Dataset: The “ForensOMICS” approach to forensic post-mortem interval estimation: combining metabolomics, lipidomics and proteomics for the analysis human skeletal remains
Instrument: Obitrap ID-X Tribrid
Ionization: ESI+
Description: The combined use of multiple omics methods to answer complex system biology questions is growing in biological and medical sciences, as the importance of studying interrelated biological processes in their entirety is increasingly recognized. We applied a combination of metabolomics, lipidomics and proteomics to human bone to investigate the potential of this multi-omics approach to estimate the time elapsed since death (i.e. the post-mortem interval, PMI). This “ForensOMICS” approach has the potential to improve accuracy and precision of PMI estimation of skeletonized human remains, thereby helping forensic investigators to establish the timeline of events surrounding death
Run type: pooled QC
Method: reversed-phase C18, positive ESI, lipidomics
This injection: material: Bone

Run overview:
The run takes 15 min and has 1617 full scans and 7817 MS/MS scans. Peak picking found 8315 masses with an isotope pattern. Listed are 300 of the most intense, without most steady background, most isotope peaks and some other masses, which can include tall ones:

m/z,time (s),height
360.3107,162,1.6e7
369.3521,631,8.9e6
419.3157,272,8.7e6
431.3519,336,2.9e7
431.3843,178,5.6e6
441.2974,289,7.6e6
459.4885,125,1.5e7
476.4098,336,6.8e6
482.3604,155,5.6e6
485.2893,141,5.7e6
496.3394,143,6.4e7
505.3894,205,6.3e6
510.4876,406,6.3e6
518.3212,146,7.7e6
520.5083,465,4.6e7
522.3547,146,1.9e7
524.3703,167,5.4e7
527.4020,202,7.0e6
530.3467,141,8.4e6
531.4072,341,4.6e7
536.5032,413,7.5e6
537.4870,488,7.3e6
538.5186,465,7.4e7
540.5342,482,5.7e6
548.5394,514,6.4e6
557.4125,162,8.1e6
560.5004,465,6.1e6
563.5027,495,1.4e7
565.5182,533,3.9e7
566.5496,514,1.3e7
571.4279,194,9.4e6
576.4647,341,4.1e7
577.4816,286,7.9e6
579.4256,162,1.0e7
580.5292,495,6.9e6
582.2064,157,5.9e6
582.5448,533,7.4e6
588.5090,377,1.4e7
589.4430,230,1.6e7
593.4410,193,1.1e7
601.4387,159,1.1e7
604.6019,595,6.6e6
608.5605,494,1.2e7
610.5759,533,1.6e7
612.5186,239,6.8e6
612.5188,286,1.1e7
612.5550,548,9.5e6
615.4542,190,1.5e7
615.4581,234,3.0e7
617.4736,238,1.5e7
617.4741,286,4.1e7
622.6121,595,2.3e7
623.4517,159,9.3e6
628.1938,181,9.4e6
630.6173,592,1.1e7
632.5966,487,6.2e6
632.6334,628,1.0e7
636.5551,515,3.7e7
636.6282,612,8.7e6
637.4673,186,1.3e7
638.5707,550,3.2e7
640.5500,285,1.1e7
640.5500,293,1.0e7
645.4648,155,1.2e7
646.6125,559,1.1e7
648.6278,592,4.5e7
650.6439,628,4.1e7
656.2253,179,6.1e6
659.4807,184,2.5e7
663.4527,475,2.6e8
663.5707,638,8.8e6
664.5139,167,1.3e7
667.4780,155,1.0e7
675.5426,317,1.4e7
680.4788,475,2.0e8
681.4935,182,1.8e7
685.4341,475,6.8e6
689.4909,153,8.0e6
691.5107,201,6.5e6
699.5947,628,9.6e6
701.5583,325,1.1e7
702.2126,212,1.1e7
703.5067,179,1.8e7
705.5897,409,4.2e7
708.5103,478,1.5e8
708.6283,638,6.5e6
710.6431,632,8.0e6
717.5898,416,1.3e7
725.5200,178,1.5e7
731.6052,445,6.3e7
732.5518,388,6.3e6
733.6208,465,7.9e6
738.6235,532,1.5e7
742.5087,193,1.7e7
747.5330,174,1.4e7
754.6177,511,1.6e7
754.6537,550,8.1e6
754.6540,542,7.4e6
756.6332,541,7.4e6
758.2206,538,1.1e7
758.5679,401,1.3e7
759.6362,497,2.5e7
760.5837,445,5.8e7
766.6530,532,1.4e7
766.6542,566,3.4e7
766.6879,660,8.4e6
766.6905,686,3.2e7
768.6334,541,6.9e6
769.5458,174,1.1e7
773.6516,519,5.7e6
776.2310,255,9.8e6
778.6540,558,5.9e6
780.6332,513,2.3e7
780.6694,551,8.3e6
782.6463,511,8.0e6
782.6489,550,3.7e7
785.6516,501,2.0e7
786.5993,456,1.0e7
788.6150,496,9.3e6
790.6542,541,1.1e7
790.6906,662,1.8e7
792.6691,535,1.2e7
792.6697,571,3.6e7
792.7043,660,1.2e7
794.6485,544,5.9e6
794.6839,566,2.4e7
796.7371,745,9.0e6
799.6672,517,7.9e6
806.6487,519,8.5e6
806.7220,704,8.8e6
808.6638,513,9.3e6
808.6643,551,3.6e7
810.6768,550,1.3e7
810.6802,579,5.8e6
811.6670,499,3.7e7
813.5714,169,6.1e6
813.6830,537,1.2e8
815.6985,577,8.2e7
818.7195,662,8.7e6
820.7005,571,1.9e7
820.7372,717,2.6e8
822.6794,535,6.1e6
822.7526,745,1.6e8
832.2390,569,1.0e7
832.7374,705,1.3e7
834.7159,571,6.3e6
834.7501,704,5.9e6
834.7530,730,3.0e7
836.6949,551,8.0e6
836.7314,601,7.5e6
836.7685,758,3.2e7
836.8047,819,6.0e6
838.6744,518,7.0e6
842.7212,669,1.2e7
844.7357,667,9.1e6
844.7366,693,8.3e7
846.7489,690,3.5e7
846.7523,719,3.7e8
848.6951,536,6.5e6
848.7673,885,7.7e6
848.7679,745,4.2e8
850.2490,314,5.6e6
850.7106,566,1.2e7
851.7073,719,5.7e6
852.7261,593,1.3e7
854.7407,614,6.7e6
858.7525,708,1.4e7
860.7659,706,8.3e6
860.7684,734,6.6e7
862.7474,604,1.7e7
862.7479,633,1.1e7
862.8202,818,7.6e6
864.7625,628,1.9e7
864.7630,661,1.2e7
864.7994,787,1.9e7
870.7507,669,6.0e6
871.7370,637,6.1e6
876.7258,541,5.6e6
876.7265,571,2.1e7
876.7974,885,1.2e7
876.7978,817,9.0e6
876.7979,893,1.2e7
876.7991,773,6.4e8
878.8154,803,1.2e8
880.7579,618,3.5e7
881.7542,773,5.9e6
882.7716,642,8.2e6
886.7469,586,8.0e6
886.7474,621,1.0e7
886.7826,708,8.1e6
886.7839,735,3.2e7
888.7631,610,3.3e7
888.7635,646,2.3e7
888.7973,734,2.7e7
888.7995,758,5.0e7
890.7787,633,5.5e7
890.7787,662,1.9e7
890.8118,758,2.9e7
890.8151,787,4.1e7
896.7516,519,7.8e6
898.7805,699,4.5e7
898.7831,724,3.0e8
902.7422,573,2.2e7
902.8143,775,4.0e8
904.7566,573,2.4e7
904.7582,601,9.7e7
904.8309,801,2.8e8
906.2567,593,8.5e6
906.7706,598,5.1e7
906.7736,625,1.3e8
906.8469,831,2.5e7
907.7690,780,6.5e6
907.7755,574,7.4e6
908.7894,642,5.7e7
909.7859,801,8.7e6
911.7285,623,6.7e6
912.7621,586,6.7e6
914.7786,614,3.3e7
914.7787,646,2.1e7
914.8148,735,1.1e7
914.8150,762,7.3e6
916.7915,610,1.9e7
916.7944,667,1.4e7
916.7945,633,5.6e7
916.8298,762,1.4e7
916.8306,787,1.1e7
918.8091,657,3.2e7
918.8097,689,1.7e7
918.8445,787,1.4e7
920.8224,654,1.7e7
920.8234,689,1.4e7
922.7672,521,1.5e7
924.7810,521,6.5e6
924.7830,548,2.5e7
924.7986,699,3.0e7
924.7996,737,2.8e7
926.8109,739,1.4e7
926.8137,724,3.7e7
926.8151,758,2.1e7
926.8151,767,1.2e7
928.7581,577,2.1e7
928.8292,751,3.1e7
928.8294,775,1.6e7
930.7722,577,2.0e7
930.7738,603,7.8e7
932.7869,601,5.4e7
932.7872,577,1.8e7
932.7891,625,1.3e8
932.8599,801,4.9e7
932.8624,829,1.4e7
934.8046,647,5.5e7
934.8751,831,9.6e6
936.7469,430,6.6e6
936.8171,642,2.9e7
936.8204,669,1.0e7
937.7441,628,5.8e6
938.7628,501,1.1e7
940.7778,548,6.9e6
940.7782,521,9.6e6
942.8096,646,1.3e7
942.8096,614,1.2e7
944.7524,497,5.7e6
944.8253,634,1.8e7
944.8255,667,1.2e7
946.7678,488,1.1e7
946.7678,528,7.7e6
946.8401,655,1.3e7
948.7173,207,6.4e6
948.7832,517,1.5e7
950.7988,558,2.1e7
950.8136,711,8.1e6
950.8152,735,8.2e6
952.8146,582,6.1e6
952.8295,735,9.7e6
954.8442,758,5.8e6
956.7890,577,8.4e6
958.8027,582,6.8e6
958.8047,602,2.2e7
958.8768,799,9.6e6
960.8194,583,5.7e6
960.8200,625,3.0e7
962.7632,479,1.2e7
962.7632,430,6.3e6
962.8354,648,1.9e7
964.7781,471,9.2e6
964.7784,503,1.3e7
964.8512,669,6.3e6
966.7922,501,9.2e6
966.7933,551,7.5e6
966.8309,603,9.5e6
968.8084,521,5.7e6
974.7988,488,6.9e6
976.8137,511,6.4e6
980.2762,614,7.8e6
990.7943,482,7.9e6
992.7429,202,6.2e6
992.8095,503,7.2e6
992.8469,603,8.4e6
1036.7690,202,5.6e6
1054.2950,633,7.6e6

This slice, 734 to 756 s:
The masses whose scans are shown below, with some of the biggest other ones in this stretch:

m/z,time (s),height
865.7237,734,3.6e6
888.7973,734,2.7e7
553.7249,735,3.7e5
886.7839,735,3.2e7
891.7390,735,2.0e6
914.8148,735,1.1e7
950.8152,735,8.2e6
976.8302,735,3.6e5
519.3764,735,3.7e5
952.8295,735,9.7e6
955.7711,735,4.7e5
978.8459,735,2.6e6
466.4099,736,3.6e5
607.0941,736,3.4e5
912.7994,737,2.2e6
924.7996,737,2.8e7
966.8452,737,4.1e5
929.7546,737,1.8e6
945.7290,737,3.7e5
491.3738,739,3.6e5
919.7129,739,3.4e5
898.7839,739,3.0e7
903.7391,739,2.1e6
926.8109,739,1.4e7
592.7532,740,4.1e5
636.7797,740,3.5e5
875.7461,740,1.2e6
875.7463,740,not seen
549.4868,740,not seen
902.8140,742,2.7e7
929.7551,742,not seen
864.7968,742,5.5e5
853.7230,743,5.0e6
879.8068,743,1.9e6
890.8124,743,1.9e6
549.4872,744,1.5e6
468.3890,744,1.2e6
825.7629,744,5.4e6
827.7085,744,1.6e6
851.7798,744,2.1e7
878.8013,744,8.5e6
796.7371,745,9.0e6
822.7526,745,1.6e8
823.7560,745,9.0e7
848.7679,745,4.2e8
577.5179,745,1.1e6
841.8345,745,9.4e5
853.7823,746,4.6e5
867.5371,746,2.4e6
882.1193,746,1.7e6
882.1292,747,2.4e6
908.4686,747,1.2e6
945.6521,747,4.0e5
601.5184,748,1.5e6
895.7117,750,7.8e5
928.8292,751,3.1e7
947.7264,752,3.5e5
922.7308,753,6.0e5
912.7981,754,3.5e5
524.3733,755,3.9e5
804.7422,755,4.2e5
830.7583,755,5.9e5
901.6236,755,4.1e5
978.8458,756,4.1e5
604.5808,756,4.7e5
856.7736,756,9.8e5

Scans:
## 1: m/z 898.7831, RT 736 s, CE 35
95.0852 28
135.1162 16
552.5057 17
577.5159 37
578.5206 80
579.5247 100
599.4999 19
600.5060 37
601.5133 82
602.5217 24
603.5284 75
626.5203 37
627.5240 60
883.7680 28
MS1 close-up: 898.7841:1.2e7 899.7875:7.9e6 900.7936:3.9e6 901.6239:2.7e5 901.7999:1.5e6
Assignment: Level 3: TG 54:5 | C57H100O6 | [M+NH4]+. Only the total of carbons and double bonds is known.
Annotated peaks: 95.0852 C7H11+ | 135.1162 C10H15+ | 577.5159 C37H69O4+ | 599.4999 C39H67O4+

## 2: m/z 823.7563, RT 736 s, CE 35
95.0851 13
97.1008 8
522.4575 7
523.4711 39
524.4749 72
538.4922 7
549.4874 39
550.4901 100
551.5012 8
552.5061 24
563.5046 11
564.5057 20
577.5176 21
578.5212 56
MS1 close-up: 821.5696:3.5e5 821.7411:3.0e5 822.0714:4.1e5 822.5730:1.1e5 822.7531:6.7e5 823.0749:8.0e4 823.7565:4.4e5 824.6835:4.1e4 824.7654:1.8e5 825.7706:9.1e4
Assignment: The ion is C51H100NO6+. The selected precursor is its M+1 isotope peak.

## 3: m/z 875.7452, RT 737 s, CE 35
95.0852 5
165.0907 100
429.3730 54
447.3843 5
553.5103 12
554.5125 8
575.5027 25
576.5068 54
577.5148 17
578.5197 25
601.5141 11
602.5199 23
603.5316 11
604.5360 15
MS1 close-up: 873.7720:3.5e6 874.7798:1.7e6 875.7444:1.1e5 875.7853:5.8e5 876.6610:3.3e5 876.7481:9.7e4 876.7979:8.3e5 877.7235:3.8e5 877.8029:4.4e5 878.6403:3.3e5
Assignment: Fragments with one fitting formula: 165.0907 C10H13O2+, 95.0852 C7H11+. No formula scored well. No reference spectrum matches. The spectrum may be mixed.

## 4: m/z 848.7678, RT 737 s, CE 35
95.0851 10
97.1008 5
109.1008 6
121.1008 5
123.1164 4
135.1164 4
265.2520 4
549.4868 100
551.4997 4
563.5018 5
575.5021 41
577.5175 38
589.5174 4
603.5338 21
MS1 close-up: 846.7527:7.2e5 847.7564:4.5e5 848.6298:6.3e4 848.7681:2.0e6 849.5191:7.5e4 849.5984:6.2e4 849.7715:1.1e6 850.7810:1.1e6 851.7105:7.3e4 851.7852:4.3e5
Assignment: triacylglycerol; TG 50:2; C53H98O6; [M+NH4]+. Only the total of carbons and double bonds is known.
Annotated peaks: 95.0851 C7H11+ | 97.1008 C7H13+ | 109.1008 C8H13+ | 121.1008 C9H13+ | 265.2520 C18H33O+ | 549.4868 C35H65O4+ | 551.4997 C35H67O4+ | 563.5018 C36H67O4+ | 575.5021 C37H67O4+ | 577.5175 C37H69O4+ | 603.5338 C39H71O4+

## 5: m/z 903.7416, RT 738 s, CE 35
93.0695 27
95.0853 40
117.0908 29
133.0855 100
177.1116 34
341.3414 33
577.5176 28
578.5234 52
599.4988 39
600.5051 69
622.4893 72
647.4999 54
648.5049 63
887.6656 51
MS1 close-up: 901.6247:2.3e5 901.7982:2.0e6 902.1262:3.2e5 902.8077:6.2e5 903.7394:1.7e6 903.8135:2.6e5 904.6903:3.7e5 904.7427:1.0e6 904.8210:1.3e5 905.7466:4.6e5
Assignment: Comes out with scan 1, and the two masses fit one molecule, C57H100O6, as [M+NH4]+ there and [M+Na]+ here. The ion is then C57H100NaO6+.
Annotated peaks: 93.0695 C7H9+ | 95.0853 C7H11+ | 117.0908 C6H13O2+ | 341.3414 C22H45O2+ | 577.5176 C37H69O4+ | 599.4988 C37H68NaO4+ | 622.4893 C39H67NaO4+• | 647.4999 C41H68NaO4+ | 648.5049 C41H69NaO4+•

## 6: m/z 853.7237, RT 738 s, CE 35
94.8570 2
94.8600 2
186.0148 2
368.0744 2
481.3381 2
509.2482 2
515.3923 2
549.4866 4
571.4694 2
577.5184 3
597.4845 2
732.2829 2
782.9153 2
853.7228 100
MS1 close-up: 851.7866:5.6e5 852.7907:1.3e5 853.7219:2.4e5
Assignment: Comes out with scan 4, and the two masses fit one molecule, C53H98O6, as [M+NH4]+ there and [M+Na]+ here. The ion is then C53H98NaO6+.

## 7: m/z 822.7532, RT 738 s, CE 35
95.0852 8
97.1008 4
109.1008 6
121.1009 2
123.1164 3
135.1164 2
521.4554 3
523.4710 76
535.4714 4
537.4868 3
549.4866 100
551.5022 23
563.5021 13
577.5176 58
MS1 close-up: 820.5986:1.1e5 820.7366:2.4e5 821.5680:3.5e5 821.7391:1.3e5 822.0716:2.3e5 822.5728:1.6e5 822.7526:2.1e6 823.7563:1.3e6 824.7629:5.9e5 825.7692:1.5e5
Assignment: triacylglycerol; TG 48:1; C51H96O6; [M+NH4]+.
Annotated peaks: 95.0852 C7H11+ | 109.1008 C8H13+ | 523.4710 C33H63O4+ | 549.4866 C35H65O4+ | 551.5022 C35H67O4+ | 563.5021 C36H67O4+ | 577.5176 C37H69O4+

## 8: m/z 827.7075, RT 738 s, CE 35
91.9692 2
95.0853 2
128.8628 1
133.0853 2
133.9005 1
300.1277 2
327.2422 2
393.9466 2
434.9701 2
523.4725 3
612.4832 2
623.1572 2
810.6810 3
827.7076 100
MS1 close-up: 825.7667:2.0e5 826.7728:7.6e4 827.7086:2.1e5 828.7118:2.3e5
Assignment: Comes out with scan 7, and the two masses fit one molecule, C51H96O6, as [M+NH4]+ there and [M+Na]+ here. That would make the ion C51H96NaO6+.

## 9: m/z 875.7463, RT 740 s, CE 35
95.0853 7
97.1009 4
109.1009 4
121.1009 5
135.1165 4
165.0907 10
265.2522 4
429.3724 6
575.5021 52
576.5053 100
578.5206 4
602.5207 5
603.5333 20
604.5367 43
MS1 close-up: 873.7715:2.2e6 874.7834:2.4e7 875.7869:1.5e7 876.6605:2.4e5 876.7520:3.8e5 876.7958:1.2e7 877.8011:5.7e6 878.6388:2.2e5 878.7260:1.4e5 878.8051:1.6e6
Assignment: Fragments with one fitting formula: 165.0907 C10H13O2+, 95.0853 C7H11+. No formula scored well. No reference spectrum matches.

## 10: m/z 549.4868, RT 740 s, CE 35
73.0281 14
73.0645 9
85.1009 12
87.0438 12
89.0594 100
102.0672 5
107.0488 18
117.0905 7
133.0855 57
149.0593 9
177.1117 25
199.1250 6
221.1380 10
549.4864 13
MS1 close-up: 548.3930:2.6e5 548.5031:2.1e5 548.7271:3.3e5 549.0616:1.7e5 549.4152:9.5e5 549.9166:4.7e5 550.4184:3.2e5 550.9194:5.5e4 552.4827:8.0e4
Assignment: Fragments with one fitting formula: 133.0855 C6H13O3+, 117.0905 C6H13O2+, 107.0488 C7H7O+, 89.0594 C4H9O2+, 87.0438 C4H7O2+, 85.1009 C6H13+, 73.0645 C4H9O+, 73.0281 C3H5O2+. Possible markers: 133.0855 (polyethylene glycol unit), 89.0594 (polyethylene glycol unit). No formula scored well. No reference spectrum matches.

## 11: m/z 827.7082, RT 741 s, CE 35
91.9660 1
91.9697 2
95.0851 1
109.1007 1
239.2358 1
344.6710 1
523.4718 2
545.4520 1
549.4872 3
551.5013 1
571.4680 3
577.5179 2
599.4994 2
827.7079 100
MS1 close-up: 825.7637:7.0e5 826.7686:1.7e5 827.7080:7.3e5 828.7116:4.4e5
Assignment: Appears at about the same time as scan 7, and together they fit one molecule, C51H96O6, as [M+NH4]+ there and [M+Na]+ here. That would make the ion C51H96NaO6+.
Annotated peaks: 95.0851 C7H11+ | 109.1007 C8H13+ | 239.2358 C16H31O+ | 523.4718 C33H63O4+ | 545.4520 C33H62NaO4+ | 549.4872 C35H65O4+ | 571.4680 C35H64NaO4+ | 577.5179 C37H69O4+ | 599.4994 C37H68NaO4+ | 827.7079 precursor

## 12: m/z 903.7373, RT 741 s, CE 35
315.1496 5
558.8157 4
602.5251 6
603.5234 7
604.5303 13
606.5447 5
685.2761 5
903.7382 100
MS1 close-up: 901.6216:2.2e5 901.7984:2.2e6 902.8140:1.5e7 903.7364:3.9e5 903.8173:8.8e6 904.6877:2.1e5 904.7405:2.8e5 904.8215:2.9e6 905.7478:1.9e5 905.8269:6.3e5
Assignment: Elutes with scan 1, and the two masses fit one molecule, C57H100O6, as [M+NH4]+ there and [M+Na]+ here. Going by this scan only: Ion formula probably C59H99O6+. This scan alone may not settle the call. The spectrum may be mixed.

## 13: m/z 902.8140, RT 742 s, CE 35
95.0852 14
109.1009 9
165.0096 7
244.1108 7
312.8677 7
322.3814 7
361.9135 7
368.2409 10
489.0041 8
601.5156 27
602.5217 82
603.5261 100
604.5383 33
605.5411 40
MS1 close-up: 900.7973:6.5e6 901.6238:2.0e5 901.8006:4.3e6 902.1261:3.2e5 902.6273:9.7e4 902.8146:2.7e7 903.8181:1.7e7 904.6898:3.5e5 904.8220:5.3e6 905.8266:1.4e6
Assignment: The ion is C57H108NO6+. This scan alone may not settle the call.

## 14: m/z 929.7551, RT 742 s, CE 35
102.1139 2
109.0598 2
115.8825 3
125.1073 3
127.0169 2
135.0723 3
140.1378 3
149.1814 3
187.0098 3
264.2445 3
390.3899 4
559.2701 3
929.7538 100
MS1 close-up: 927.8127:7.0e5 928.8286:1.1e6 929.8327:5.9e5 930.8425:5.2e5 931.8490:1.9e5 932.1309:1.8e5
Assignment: Ion formula probably C61H101O6+. This scan alone may not settle the call.

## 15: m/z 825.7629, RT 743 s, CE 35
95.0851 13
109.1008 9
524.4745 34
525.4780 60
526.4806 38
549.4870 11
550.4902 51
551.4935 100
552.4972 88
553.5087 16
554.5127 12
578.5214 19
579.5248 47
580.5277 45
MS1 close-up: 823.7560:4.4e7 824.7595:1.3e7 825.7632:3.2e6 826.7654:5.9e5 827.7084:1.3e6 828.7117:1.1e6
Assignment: The ion is C50H101N2O6+. This ion alone may not settle the call.

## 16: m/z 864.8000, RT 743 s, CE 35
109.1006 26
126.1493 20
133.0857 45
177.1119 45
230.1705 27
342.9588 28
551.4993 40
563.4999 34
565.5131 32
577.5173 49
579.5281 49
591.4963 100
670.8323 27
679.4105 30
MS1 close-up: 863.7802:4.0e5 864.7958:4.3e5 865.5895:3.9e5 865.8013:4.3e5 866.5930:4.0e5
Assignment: The ion is C54H106NO6+.

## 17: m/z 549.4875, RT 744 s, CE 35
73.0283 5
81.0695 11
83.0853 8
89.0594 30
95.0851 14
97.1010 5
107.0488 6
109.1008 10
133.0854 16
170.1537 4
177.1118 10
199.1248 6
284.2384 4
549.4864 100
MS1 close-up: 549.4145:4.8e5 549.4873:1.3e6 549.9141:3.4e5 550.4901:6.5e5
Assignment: Appears at about the same time as scan 4, whose fragments include this mass, so it may be a piece formed before the scan. From this scan alone: Fragments with one fitting formula: 170.1537 C10H20NO+, 133.0854 C6H13O3+, 109.1008 C8H13+, 107.0488 C7H7O+, 97.1010 C7H13+, 95.0851 C7H11+, 89.0594 C4H9O2+, 83.0853 C6H11+, 81.0695 C6H9+, 73.0283 C3H5O2+. Possible markers: 133.0854 (polyethylene glycol unit), 89.0594 (polyethylene glycol unit). No formula scored well. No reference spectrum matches.

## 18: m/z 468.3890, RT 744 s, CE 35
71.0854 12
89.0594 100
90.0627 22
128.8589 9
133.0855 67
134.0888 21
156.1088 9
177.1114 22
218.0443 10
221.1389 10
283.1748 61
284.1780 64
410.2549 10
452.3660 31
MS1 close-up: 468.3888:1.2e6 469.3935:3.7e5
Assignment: Likely formula C24H50O7 ([M+NH4]+, ion C24H54NO7+). (p = 0.79).
Possible structures for C24H50O7 [M+NH4]+ (probability): Hexaethylene glycol monododecyl ether, CCCCCCCCCCCCOCCOCCOCCOCCOCCOCCO: 0.12 | CCCCCCCCCCC(C)OCCOCCOCCOCCOCCOCCO (in silico): 0.06 | CCCCCCCC(CCCC)OCCOCCOCCOCCOCCOCCO: 0.06 | CCCCCCCCCC(CC)OCCOCCOCCOCCOCCOCCO (in silico): 0.03 | not listed: 0.73
Annotated peaks: 71.0854 C5H11+ | 283.1748 C12H27O7+

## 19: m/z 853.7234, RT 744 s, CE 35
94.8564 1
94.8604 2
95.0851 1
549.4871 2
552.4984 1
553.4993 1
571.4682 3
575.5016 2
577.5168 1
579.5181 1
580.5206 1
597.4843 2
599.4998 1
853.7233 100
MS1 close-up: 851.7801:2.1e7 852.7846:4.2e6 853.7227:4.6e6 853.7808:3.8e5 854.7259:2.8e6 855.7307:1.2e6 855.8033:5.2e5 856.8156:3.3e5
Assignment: Appears at about the same time as scan 4, and together they fit one molecule, C53H98O6, as [M+NH4]+ there and [M+Na]+ here. That would make the ion C53H98NaO6+.
Annotated peaks: 95.0851 C7H11+ | 549.4871 C35H65O4+ | 575.5016 C37H67O4+ | 597.4843 C37H66NaO4+ | 853.7233 precursor

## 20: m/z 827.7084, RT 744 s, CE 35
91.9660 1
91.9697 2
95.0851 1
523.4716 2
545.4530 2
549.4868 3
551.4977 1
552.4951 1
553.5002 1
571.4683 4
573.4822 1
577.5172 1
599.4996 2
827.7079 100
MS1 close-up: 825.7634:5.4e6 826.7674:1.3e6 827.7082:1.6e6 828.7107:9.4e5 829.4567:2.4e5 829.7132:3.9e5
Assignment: Elutes with scan 7, and together they fit one molecule, C51H96O6, as [M+NH4]+ there and [M+Na]+ here. The ion is then C51H96NaO6+.
Annotated peaks: 95.0851 C7H11+ | 523.4716 C33H63O4+ | 549.4868 C35H65O4+ | 551.4977 C33H68NaO4+ | 571.4683 C35H64NaO4+ | 573.4822 C35H66NaO4+ | 577.5172 C37H69O4+ | 599.4996 C37H68NaO4+ | 827.7079 precursor

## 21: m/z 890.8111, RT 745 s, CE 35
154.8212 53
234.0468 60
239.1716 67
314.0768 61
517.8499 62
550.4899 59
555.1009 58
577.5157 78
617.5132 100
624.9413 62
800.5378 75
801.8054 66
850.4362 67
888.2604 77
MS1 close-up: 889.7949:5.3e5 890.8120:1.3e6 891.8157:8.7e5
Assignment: Ion formula probably C56H108NO6+. This scan alone may not settle the call. Some main peaks are unassigned, so the spectrum may be mixed.

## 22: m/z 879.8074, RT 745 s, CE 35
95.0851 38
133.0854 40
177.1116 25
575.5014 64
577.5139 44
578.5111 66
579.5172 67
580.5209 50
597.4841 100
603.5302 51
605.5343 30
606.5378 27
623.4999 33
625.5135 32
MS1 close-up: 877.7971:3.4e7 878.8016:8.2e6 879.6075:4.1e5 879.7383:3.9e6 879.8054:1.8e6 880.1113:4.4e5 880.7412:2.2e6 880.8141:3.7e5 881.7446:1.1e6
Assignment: Ion formula probably C54H107N2O6+. This ion alone may not settle the call. (p = 0.82) The spectrum may be mixed.
Annotated peaks: 95.0851 C7H11+ | 577.5139 C32H69N2O6+ | 578.5111 C36H68NO4+ | 597.4841 C34H65N2O6+ | 603.5302 C34H71N2O6+ | 605.5343 C38H71NO4+• | 625.5135 C36H69N2O6+

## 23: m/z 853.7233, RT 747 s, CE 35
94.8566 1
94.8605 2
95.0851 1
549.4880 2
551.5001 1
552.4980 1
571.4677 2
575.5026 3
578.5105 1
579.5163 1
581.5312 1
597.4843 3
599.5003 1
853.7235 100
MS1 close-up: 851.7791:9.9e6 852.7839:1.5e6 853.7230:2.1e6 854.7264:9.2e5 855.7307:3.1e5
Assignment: Appears at about the same time as scan 4, and together they fit one molecule, C53H98O6, as [M+NH4]+ there and [M+Na]+ here. The ion is then C53H98NaO6+.
Annotated peaks: 95.0851 C7H11+ | 549.4880 C35H65O4+ | 571.4677 C35H64NaO4+ | 575.5026 C37H67O4+ | 597.4843 C37H66NaO4+ | 853.7235 precursor

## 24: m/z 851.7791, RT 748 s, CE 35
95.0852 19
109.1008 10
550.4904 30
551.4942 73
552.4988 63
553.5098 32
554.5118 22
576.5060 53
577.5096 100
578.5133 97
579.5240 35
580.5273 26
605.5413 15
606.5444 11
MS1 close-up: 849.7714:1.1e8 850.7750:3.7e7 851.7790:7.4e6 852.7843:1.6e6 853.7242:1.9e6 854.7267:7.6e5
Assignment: The ion is C52H103N2O6+. This ion alone may not settle the call. (p = 0.93).
Annotated peaks: 95.0852 C7H11+ | 109.1008 C8H13+ | 552.4988 C34H66NO4+ | 554.5118 C34H68NO4+ | 578.5133 C36H68NO4+ | 580.5273 C36H70NO4+ | 606.5444 C38H72NO4+

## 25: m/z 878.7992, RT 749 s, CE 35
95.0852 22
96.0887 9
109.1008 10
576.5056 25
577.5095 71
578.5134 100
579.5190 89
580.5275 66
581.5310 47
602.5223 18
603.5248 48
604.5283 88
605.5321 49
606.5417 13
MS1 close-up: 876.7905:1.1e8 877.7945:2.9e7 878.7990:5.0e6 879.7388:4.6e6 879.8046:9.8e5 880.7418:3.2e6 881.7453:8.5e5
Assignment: Fragments with one fitting formula: 109.1008 C8H13+, 95.0852 C7H11+. No formula scored well. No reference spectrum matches.

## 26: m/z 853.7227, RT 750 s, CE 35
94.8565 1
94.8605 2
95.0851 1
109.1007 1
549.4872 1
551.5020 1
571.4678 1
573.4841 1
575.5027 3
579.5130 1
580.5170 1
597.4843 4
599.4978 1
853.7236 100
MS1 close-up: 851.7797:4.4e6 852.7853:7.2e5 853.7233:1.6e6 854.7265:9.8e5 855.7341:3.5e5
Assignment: This mass peaks at the same time as that of scan 4, and the two masses fit one molecule, C53H98O6, as [M+NH4]+ there and [M+Na]+ here. The ion is then C53H98NaO6+.
Annotated peaks: 95.0851 C7H11+ | 109.1007 C8H13+ | 549.4872 C35H65O4+ | 551.5020 C35H67O4+ | 571.4678 C35H64NaO4+ | 575.5027 C37H67O4+ | 580.5170 C38H69NaO2+• | 597.4843 C37H66NaO4+ | 599.4978 C37H68NaO4+ | 853.7236 precursor

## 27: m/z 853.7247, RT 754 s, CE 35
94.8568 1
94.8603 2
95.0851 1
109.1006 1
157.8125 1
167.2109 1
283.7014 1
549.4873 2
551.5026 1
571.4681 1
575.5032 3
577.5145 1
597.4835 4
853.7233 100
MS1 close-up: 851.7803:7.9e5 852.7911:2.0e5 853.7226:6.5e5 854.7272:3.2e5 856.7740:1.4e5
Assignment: This mass peaks at the same time as that of scan 4, and the two masses fit one molecule, C53H98O6, as [M+NH4]+ there and [M+Na]+ here. The ion is then C53H98NaO6+.
Annotated peaks: 95.0851 C7H11+ | 109.1006 C8H13+ | 549.4873 C35H65O4+ | 551.5026 C35H67O4+ | 575.5032 C37H67O4+ | 577.5145 C35H70NaO4+ | 597.4835 C37H66NaO4+ | 853.7233 precursor

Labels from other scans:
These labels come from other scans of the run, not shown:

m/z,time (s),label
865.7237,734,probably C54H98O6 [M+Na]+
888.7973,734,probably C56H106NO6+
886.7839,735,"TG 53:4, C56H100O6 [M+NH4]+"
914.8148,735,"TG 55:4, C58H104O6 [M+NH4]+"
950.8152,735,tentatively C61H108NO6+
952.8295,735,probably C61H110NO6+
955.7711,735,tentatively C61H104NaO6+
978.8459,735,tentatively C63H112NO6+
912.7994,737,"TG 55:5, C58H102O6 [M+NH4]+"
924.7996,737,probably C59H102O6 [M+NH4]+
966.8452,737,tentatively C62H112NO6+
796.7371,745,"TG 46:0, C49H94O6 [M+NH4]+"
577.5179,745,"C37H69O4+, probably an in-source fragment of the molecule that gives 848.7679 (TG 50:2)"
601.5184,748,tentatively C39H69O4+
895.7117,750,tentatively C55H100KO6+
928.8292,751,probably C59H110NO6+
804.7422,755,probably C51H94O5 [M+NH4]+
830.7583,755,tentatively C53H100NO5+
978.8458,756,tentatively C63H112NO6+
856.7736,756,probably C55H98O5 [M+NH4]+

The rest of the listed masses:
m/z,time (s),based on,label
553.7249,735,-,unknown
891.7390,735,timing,probably [M+Na]+ of the molecule that gives 886.7839 (TG 53:4)
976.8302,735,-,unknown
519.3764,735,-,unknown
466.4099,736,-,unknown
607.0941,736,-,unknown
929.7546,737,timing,probably [M+Na]+ of the molecule that gives 924.7996 (C59H102O6)
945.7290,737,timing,probably [M+K]+ of the molecule that gives 924.7996 (C59H102O6)
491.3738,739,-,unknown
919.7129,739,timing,probably [M+K]+ of the molecule that gives 898.7839 (TG 54:5)
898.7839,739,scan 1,"TG 54:5, C57H100O6 [M+NH4]+"
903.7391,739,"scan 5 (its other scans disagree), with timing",probably [M+Na]+ of the molecule that gives 898.7839 (TG 54:5)
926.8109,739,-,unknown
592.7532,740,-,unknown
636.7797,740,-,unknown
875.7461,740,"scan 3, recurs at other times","unknown (perhaps background, or a peak's tail)"
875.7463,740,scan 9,unknown
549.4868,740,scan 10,unknown
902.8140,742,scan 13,probably C57H108NO6+
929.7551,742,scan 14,"tentatively C61H101O6+ (not in the survey scan, so doubtful)"
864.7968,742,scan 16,probably C54H106NO6+
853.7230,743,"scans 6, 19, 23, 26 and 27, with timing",probably [M+Na]+ of the molecule that gives 848.7679 (TG 50:2)
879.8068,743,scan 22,tentatively C54H107N2O6+ (the spectrum may be mixed)
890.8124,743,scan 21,tentatively C56H108NO6+ (the spectrum may be mixed)
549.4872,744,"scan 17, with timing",probably an in-source fragment of the molecule that gives 848.7679 (TG 50:2)
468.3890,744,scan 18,probably C24H50O7 [M+NH4]+
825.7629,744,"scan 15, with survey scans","probably an isotope peak of 822.7526, and not the ion that its scan alone suggests"
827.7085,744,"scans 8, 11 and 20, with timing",probably [M+Na]+ of the molecule that gives 822.7526 (TG 48:1)
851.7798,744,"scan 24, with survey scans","probably an isotope peak of 848.7679, and not the ion that its scan alone suggests"
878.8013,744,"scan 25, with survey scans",probably an isotope peak of 874.7836
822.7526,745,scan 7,"TG 48:1, C51H96O6 [M+NH4]+"
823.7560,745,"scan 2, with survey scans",probably an isotope peak of 822.7526
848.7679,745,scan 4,"TG 50:2, C53H98O6 [M+NH4]+"
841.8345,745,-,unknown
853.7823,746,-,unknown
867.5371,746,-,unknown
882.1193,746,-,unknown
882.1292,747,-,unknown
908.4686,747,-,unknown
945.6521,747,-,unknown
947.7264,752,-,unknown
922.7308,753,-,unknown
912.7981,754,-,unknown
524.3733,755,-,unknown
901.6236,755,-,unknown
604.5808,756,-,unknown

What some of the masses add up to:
- At 735 s, 2 masses probably come from one molecule, TG 53:4 (C56H100O6): 886.7839 [M+NH4]+ and 891.7390 [M+Na]+.
- At 737 s, 3 masses probably come from one molecule, C59H102O6: 924.7996 [M+NH4]+, 929.7546 [M+Na]+ and 945.7290 [M+K]+.
- At 739 s, 3 masses probably come from one molecule, TG 54:5 (C57H100O6): 898.7839 [M+NH4]+, 903.7391 [M+Na]+ and 919.7129 [M+K]+.
- At 745 s, 4 masses probably come from one molecule, TG 50:2 (C53H98O6): 848.7679 [M+NH4]+, 853.7230 [M+Na]+, 549.4872 fragment and 577.5179 fragment.
- At 745 s, 2 masses probably come from one molecule, TG 48:1 (C51H96O6): 822.7526 [M+NH4]+ and 827.7085 [M+Na]+.